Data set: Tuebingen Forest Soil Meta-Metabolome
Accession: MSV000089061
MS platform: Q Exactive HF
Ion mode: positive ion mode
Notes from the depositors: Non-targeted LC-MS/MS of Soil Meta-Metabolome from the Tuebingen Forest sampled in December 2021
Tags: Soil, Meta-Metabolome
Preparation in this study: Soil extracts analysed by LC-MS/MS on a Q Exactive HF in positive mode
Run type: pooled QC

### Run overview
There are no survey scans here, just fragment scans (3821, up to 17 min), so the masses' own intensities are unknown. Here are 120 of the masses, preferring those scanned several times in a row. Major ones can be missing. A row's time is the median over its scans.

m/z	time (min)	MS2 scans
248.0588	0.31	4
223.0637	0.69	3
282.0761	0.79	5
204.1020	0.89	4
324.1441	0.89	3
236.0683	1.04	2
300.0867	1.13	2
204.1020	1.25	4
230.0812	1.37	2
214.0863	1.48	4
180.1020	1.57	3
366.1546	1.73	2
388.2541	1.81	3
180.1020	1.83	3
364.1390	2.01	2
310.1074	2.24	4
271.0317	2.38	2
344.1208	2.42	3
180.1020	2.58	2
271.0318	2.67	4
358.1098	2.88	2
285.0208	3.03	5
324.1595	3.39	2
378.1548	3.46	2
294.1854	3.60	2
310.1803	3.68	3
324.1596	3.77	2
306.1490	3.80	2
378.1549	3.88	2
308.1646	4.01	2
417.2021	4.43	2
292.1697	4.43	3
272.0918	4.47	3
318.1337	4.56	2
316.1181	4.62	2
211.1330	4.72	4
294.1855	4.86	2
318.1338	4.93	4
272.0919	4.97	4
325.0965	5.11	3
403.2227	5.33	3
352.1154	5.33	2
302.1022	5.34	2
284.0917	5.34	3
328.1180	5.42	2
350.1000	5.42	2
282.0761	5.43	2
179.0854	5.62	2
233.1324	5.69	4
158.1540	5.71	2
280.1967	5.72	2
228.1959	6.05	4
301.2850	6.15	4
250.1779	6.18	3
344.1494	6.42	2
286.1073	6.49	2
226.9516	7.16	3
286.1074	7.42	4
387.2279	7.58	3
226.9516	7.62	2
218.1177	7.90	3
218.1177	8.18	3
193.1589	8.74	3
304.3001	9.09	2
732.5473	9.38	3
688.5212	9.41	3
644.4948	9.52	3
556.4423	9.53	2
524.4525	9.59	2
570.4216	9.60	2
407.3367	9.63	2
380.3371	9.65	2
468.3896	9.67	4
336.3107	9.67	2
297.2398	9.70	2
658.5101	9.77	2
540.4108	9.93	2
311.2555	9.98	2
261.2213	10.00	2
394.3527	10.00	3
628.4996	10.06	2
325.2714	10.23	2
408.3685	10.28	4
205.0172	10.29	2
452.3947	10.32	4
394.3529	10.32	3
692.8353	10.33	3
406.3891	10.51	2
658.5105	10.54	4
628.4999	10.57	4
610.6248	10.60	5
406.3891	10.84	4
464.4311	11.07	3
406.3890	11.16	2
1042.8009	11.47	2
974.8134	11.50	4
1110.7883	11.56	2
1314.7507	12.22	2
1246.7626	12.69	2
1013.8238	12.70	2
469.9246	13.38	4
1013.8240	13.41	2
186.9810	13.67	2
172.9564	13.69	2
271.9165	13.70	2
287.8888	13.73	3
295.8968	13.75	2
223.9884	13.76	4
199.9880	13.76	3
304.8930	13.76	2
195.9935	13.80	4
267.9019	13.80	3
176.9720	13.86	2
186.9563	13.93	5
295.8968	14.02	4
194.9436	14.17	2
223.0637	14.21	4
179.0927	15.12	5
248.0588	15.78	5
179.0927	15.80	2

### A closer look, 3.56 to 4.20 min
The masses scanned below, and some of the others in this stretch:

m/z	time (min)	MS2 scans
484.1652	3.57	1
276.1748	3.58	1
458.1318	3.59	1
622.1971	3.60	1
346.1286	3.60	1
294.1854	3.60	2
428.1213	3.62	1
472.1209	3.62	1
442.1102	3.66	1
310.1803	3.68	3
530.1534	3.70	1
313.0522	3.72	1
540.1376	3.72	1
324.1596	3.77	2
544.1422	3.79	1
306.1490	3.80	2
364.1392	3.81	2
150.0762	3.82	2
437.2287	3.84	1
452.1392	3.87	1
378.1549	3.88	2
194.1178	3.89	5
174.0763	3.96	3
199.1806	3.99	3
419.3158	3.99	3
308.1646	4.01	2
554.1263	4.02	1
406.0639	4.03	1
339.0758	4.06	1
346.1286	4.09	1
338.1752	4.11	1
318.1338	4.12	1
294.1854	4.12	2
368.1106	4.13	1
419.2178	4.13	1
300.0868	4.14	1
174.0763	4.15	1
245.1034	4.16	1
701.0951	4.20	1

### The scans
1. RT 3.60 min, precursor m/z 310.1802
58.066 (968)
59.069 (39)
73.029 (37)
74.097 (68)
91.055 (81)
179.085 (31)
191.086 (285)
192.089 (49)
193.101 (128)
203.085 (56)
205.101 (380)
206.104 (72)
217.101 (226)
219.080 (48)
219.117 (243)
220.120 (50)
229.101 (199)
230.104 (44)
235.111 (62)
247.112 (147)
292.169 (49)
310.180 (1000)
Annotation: Composition C20H24NO2+; not identified further.
Assigned peaks:
  58.066 C3H8N+
  74.097 C4H12N+
  91.055 C7H7+
  191.086 C15H11+
  193.101 C15H13+
  205.101 C16H13+
  217.101 C17H13+
  219.117 C17H15+ (C3H9NO2 lost)
  229.101 C18H13+
  247.112 C18H15O+
  292.169 C20H22NO+ (H2O lost)
  310.180 precursor

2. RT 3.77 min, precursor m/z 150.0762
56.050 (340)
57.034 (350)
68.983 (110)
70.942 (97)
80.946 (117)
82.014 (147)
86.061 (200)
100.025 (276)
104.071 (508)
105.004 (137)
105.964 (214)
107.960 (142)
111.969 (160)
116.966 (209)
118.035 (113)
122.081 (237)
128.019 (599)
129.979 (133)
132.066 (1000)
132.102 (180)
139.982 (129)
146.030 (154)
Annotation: Likely formula C5H11NO4 ([M+H]+, ion C5H12NO4+).
Assigned peaks:
  56.050 C3H6N+ (C2H6O4 lost)
  57.034 C3H5O+ (C2H7NO3 lost)
  86.061 C4H8NO+ (CH2O2 + H2O lost)
  104.071 C4H10NO2+ (CH2O2 lost)
  122.081 C4H12NO3+ (CO lost)
  132.066 C5H10NO3+ (H2O lost)

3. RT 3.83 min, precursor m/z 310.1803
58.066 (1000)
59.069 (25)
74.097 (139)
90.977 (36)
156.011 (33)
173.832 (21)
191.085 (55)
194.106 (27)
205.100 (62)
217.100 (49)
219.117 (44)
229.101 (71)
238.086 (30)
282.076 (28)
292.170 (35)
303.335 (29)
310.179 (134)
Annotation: Composition C20H24NO2+; not identified further.
Assigned peaks:
  58.066 C3H8N+
  74.097 C4H12N+
  219.117 C17H15+ (C3H9NO2 lost)
  229.101 C18H13+
  310.179 precursor

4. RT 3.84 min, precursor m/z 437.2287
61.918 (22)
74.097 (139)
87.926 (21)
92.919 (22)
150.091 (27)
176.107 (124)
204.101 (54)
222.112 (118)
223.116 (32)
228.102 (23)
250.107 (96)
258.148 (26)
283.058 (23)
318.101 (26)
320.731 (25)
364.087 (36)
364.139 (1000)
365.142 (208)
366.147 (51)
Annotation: Small ions: 74.097 C4H12N+. Candidate ion formulas, none certain: C22H33N2O7+ 0.16.

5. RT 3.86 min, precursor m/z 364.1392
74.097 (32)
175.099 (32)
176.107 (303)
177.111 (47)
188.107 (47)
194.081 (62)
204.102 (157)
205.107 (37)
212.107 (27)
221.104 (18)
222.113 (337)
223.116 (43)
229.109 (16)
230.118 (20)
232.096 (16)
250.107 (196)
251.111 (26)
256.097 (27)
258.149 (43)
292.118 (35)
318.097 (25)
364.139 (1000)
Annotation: Composition C18H22NO7+; not identified further.
Assigned peaks:
  74.097 C4H12N+
  176.107 C11H14NO+
  188.107 C12H14NO+
  194.081 C10H12NO3+
  204.102 C12H14NO2+
  212.107 C14H14NO+
  222.113 C12H16NO3+
  230.118 C14H16NO2+
  232.096 C13H14NO3+
  250.107 C13H16NO4+
  256.097 C15H14NO3+
  258.149 C16H20NO2+
  292.118 C15H18NO5+ (C3H4O2 lost)
  318.097 C16H16NO6+ (C2H6O lost)
  364.139 precursor

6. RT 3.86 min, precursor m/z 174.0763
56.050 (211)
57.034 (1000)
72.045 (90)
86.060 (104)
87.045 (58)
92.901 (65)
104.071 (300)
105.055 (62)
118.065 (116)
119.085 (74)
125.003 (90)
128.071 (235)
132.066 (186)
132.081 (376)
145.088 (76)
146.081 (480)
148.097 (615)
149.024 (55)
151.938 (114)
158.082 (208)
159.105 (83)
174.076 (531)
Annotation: Composition C7H12NO4+; not identified further.
Assigned peaks:
  56.050 C3H6N+
  57.034 C3H5O+
  72.045 C3H6NO+
  86.060 C4H8NO+ (C3H4O3 lost)
  87.045 C4H7O2+ (C3H5NO2 lost)
  104.071 C4H10NO2+ (C3H2O2 lost)
  105.055 C4H9O3+ (C3H3NO lost)
  128.071 C6H10NO2+ (CH2O2 lost)
  132.066 C5H10NO3+ (C2H2O lost)
  146.081 C6H12NO3+ (CO lost)
  174.076 precursor

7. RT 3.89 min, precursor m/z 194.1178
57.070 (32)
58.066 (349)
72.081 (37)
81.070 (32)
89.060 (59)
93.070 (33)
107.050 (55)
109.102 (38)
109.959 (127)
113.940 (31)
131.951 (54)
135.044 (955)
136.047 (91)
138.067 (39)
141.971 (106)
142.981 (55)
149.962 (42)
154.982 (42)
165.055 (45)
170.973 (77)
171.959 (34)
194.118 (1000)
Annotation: Composition C11H16NO2+; not identified further.
Assigned peaks:
  58.066 C3H8N+
  107.050 C7H7O+ (C4H9NO lost)
  109.102 C8H13+ (C3H3NO2 lost)
  135.044 C8H7O2+ (C3H9N lost)
  194.118 precursor

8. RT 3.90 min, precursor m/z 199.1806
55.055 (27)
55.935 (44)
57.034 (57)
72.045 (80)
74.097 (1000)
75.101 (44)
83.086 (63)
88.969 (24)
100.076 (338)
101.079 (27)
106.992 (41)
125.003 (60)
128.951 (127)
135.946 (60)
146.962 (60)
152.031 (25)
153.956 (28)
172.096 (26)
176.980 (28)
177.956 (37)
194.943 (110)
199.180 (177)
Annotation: Likely formula C11H22N2O ([M+H]+, ion C11H23N2O+). Class: Organic carbonic acids and derivatives.
Ranked candidates for C11H22N2O [M+H]+:
  3-cyclohexyl-1,1-diethylurea, CCN(CC)C(=O)NC1CCCCC1 (45%)
  something else (55%)
Assigned peaks:
  57.034 C3H5O+
  72.045 C3H6NO+
  74.097 C4H12N+
  83.086 C6H11+
  100.076 C5H10NO+ (C6H13N lost)
  199.180 precursor

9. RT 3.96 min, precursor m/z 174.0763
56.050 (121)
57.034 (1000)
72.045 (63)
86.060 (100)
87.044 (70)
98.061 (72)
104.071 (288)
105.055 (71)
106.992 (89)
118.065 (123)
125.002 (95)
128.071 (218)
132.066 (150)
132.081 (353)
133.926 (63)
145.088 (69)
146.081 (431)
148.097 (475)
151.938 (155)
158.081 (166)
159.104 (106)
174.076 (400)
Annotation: Composition C7H12NO4+; not identified further.
Assigned peaks:
  56.050 C3H6N+
  57.034 C3H5O+
  72.045 C3H6NO+
  86.060 C4H8NO+ (C3H4O3 lost)
  87.044 C4H7O2+ (C3H5NO2 lost)
  98.061 C5H8NO+ (C2H4O3 lost)
  104.071 C4H10NO2+ (C3H2O2 lost)
  105.055 C4H9O3+ (C3H3NO lost)
  128.071 C6H10NO2+ (CH2O2 lost)
  132.066 C5H10NO3+ (C2H2O lost)
  146.081 C6H12NO3+ (CO lost)
  174.076 precursor

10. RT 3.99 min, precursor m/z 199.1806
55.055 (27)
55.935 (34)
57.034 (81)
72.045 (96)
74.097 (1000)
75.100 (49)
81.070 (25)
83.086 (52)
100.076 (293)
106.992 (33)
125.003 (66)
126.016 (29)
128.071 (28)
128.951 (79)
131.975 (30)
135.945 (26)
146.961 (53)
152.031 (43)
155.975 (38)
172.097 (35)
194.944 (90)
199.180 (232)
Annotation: Likely formula C11H22N2O ([M+H]+, ion C11H23N2O+). Class: Organic carbonic acids and derivatives.
Ranked candidates for C11H22N2O [M+H]+:
  3-cyclohexyl-1,1-diethylurea, CCN(CC)C(=O)NC1CCCCC1 (45%)
  something else (55%)
Assigned peaks:
  57.034 C3H5O+
  72.045 C3H6NO+
  74.097 C4H12N+
  83.086 C6H11+
  100.076 C5H10NO+ (C6H13N lost)
  199.180 precursor

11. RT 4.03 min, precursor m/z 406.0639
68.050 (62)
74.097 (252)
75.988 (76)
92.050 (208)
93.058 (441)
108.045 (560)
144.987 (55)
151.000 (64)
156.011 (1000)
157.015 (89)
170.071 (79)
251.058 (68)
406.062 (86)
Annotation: Tentatively Nc1ccc(S(=O)(=O)Nc2ccc(S(=O)(=O)Nc3ncccn3)cc2)cc1 (C16H15N5O4S2, [M+H]+). Class: Benzene and substituted derivatives.
Ranked candidates for C16H15N5O4S2 [M+H]+:
  Nc1ccc(S(=O)(=O)Nc2ccc(S(=O)(=O)Nc3ncccn3)cc2)cc1 (55%)
  something else (45%)
Assigned peaks:
  68.050 C4H6N+
  92.050 C6H6N+
  93.058 C6H7N+•
  108.045 C6H6NO+
  151.000 C3H7N2OS2+
  156.011 C6H6NO2S+
  406.062 precursor

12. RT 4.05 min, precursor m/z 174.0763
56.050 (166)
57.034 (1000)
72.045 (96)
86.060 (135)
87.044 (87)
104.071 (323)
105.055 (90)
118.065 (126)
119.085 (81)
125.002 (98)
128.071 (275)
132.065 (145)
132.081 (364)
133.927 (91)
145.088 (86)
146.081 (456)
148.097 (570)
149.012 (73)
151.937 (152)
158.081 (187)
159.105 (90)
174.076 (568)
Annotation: Composition C7H12NO4+; not identified further.
Assigned peaks:
  56.050 C3H6N+
  57.034 C3H5O+
  72.045 C3H6NO+
  86.060 C4H8NO+ (C3H4O3 lost)
  87.044 C4H7O2+ (C3H5NO2 lost)
  104.071 C4H10NO2+ (C3H2O2 lost)
  105.055 C4H9O3+ (C3H3NO lost)
  128.071 C6H10NO2+ (CH2O2 lost)
  132.065 C5H10NO3+ (C2H2O lost)
  146.081 C6H12NO3+ (CO lost)
  174.076 precursor

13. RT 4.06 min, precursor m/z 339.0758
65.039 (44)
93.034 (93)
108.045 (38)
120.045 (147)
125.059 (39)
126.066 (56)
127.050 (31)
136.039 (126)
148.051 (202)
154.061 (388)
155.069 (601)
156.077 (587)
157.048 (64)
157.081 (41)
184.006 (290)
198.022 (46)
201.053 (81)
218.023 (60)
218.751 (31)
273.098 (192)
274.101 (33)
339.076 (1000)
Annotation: Likely formula C13H14N4O5S ([M+H]+, ion C13H15N4O5S+). Class: Benzene and substituted derivatives.
Ranked candidates for C13H14N4O5S [M+H]+:
  COc1cc(NS(=O)(=O)c2ccc(NC=O)cc2)nc(OC)n1 (49%)
  COc1cc(OC)nc(NS(=O)(=O)c2ccc(NC=O)cc2)n1 (in silico) (6%)
  something else (45%)
Assigned peaks:
  65.039 C5H5+
  93.034 C6H5O+
  108.045 C6H6NO+
  120.045 C7H6NO+
  126.066 C5H8N3O+
  127.050 C5H7N2O2+
  136.039 C7H6NO2+
  148.051 C7H6N3O+
  154.061 C6H8N3O2+
  155.069 C6H9N3O2+•
  156.077 C6H10N3O2+
  157.048 C5H7N3O3+•
  184.006 C7H6NO3S+
  198.022 C8H8NO3S+
  201.053 C10H7N3O2+•
  273.098 C13H13N4O3+ (H2O2S lost)
  339.076 precursor

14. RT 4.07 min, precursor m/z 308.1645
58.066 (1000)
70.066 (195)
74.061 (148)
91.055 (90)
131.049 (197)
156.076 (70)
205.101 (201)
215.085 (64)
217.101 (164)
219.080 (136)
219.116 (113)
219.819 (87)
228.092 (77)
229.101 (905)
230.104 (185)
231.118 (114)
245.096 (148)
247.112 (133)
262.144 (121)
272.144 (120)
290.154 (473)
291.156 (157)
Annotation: Likely formula C20H21NO2 ([M+H]+, ion C20H22NO2+). Class: Dibenzocycloheptenes.
Assigned peaks:
  58.066 C3H8N+
  70.066 C4H8N+
  74.061 C3H8NO+
  91.055 C7H7+
  131.049 C9H7O+
  205.101 C16H13+
  215.085 C17H11+
  217.101 C17H13+ (C3H9NO2 lost)
  219.080 C16H11O+ (C4H11NO lost)
  229.101 C18H13+
  231.118 C18H15+ (C2H7NO2 lost)
  245.096 C18H13O+
  247.112 C18H15O+ (C2H7NO lost)
  272.144 C20H18N+ (2 H2O lost)
  290.154 C20H20NO+ (H2O lost)

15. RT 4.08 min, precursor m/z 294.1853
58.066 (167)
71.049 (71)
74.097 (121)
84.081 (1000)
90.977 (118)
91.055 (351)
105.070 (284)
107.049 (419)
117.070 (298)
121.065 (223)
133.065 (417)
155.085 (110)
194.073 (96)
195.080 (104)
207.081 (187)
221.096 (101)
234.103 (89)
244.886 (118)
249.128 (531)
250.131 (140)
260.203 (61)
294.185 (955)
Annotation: Likely formula C20H23NO ([M+H]+, ion C20H24NO+). Class: Dibenzocycloheptenes.
Assigned peaks:
  58.066 C3H8N+
  71.049 C4H7O+
  74.097 C4H12N+
  84.081 C5H10N+
  91.055 C7H7+
  105.070 C8H9+
  107.049 C7H7O+
  117.070 C9H9+
  121.065 C8H9O+
  133.065 C9H9O+
  195.080 C14H11O+ (C6H13N lost)
  207.081 C15H11O+ (C5H13N lost)
  221.096 C16H13O+ (C4H11N lost)
  249.128 C18H17O+ (C2H7N lost)
  294.185 precursor

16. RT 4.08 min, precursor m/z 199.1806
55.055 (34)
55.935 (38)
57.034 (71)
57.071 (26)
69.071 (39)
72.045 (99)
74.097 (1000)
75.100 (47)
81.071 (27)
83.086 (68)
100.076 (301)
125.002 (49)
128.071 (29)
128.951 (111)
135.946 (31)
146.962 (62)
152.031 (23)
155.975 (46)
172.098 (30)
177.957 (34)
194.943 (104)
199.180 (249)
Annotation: Likely formula C11H22N2O ([M+H]+, ion C11H23N2O+). Class: Organic carbonic acids and derivatives.
Ranked candidates for C11H22N2O [M+H]+:
  3-cyclohexyl-1,1-diethylurea, CCN(CC)C(=O)NC1CCCCC1 (45%)
  something else (55%)
Assigned peaks:
  57.034 C3H5O+
  72.045 C3H6NO+
  74.097 C4H12N+
  83.086 C6H11+
  100.076 C5H10NO+ (C6H13N lost)
  199.180 precursor

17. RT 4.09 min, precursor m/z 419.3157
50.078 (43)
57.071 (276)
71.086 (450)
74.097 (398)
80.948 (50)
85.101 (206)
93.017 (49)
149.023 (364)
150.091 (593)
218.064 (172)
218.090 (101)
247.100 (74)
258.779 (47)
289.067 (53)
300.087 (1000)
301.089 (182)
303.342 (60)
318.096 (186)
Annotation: Likely formula C26H42O4 ([M+H]+, ion C26H43O4+). Some main peaks are unassigned, so the spectrum may be mixed.

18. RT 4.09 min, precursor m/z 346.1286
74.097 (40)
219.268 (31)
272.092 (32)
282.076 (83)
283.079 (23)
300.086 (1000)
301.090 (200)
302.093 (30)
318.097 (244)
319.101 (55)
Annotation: Likely formula C18H19NO6 ([M+H]+, ion C18H20NO6+).
Assigned peaks:
  282.076 C16H12NO4+
  300.086 C16H14NO5+ (C2H6O lost)
  318.097 C16H16NO6+ (C2H4 lost)

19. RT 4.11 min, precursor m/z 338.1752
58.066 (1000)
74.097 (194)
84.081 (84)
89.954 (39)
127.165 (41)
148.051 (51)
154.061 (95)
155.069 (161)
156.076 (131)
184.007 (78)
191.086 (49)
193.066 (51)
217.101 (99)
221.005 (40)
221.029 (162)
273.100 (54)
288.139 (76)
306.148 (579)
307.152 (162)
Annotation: Small ions: 84.081 C5H10N+, 74.097 C4H12N+.

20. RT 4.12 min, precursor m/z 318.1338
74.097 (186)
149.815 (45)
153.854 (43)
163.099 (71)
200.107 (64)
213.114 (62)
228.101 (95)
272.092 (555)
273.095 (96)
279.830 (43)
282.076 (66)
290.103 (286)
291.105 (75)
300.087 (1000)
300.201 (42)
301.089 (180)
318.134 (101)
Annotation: Mass differences fit C2H4 to 290.103, C2H6O to 272.092. Small ions: 74.097 C4H12N+.

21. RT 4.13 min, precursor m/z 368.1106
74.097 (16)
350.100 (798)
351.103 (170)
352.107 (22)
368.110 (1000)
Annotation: Comes out with scan 18, and together they fit one molecule, C18H19NO6, as [M+H]+ there and [M+Na]+ here. So this ion is probably C18H19NNaO6+.
Assigned peaks:
  350.100 C18H17NNaO5+ (H2O lost)
  368.110 precursor

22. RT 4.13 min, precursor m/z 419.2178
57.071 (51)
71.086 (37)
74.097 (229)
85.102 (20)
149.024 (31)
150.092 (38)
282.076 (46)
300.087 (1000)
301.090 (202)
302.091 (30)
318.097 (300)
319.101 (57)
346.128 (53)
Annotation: Candidate ion formulas, none certain: C22H31N2O6+ 0.10.

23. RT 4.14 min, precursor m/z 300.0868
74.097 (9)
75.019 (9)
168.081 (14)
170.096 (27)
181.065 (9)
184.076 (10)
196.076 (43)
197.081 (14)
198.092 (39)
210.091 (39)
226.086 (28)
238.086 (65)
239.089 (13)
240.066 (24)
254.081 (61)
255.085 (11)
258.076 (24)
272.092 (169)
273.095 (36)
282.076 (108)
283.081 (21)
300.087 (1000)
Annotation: Composition C16H14NO5+; not identified further.
Assigned peaks:
  168.081 C12H10N+
  170.096 C12H12N+
  181.065 C13H9O+
  184.076 C12H10NO+
  196.076 C13H10NO+
  198.092 C13H12NO+
  210.091 C14H12NO+ (C2H2O4 lost)
  226.086 C14H12NO2+ (C2H2O3 lost)
  238.086 C15H12NO2+ (CH2O3 lost)
  240.066 C14H10NO3+ (C2H4O2 lost)
  254.081 C15H12NO3+ (CH2O2 lost)
  258.076 C14H12NO4+ (C2H2O lost)
  272.092 C15H14NO4+ (CO lost)
  282.076 C16H12NO4+ (H2O lost)
  300.087 precursor

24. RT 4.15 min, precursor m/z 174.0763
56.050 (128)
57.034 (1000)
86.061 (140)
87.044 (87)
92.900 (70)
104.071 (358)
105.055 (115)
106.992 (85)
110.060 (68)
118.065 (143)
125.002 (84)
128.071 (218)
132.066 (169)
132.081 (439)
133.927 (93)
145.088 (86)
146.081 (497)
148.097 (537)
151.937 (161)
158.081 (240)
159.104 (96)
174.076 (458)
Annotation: Composition C7H12NO4+; not identified further.
Assigned peaks:
  56.050 C3H6N+
  57.034 C3H5O+
  86.061 C4H8NO+ (C3H4O3 lost)
  87.044 C4H7O2+ (C3H5NO2 lost)
  104.071 C4H10NO2+ (C3H2O2 lost)
  105.055 C4H9O3+ (C3H3NO lost)
  110.060 C6H8NO+ (CH2O2 + H2O lost)
  128.071 C6H10NO2+ (CH2O2 lost)
  132.066 C5H10NO3+ (C2H2O lost)
  146.081 C6H12NO3+ (CO lost)
  174.076 precursor

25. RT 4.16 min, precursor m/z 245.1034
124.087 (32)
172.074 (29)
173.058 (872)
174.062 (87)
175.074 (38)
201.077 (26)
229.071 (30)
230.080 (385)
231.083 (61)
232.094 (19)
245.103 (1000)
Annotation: Likely formula C12H12N4O2 ([M+H]+, ion C12H13N4O2+).
Assigned peaks:
  173.058 C9H7N3O+•
  230.080 C11H10N4O2+•
  245.103 precursor

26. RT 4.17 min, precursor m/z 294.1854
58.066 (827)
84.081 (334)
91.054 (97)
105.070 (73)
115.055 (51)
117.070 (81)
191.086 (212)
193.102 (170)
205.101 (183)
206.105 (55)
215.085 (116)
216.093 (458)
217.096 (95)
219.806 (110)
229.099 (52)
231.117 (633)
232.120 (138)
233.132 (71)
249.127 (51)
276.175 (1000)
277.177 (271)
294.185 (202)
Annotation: [M+H]+ of C20H23NO; a weak lead is E-10-Hydroxyamitriptyline, CN(C)CCC=C1c2ccccc2CC(O)c2ccccc21 or something close to it. Class: Dibenzocycloheptenes.
Ranked candidates for C20H23NO [M+H]+:
  E-10-Hydroxyamitriptyline, CN(C)CCC=C1c2ccccc2CC(O)c2ccccc21 (43%)
  CN(C)CCCC1(O)c2ccccc2C=Cc2ccccc21 (5%)
  something else (52%)
Assigned peaks:
  58.066 C3H8N+
  84.081 C5H10N+
  91.054 C7H7+
  105.070 C8H9+
  115.055 C9H7+
  117.070 C9H9+
  191.086 C15H11+
  193.102 C15H13+
  205.101 C16H13+ (C4H11NO lost)
  216.093 C17H12+•
  231.117 C18H15+
  249.127 C18H17O+ (C2H7N lost)
  276.175 C20H22N+ (H2O lost)
  294.185 precursor

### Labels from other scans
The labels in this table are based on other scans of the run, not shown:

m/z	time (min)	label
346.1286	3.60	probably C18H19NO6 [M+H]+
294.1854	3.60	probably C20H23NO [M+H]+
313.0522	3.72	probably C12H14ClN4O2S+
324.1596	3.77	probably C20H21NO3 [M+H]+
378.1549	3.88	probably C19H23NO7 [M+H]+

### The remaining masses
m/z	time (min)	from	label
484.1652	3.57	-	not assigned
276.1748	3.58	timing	probably [M+H-H2O]+ of the molecule that gives 294.1854 (C20H23NO)
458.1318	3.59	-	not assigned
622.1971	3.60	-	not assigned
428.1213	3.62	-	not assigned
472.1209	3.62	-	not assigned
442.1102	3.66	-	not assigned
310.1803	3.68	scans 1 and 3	C20H24NO2+
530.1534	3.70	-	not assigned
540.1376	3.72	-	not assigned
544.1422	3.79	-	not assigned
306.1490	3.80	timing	probably [M+H-H2O]+ of the molecule that gives 324.1596 (C20H21NO3)
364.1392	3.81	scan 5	C18H22NO7+
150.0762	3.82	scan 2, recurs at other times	probably C5H11NO4 [M+H]+ (perhaps background, or a peak's tail)
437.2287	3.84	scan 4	not assigned
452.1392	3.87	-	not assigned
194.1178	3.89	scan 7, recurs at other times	C11H16NO2+ (perhaps background, or a peak's tail)
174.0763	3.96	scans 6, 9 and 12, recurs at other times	C7H12NO4+ (perhaps background, or a peak's tail)
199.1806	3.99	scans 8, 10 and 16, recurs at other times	probably C11H22N2O [M+H]+ (perhaps background, or a peak's tail)
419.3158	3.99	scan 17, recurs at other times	probably C26H42O4 [M+H]+ (the spectrum may be mixed) (perhaps background, or a peak's tail)
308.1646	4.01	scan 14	probably C20H21NO2 [M+H]+
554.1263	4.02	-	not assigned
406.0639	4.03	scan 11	tentatively Nc1ccc(S(=O)(=O)Nc2ccc(S(=O)(=O)Nc3ncccn3)cc2)cc1, C16H15N5O4S2 [M+H]+
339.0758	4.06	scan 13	probably C13H14N4O5S [M+H]+
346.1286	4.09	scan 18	probably C18H19NO6 [M+H]+
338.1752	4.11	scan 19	not assigned
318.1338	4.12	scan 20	not assigned
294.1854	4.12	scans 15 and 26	tentatively E-10-Hydroxyamitriptyline or an isomer, C20H23NO [M+H]+
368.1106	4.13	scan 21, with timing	probably [M+Na]+ of the molecule that gives 346.1286 (C18H19NO6)
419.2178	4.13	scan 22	not assigned
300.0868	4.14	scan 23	C16H14NO5+
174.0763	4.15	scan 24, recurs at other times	C7H12NO4+ (perhaps background, or a peak's tail)
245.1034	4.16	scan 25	probably C12H12N4O2 [M+H]+
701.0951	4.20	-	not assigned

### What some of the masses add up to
- At 3.60 min, 2 masses probably come from one molecule, C20H23NO: 294.1854 [M+H]+ and 276.1748 [M+H-H2O]+.
- At 3.77 min, 2 masses probably come from one molecule, C20H21NO3: 324.1596 [M+H]+ and 306.1490 [M+H-H2O]+.
- At 4.09 min, 2 masses probably come from one molecule, C18H19NO6: 346.1286 [M+H]+ and 368.1106 [M+Na]+.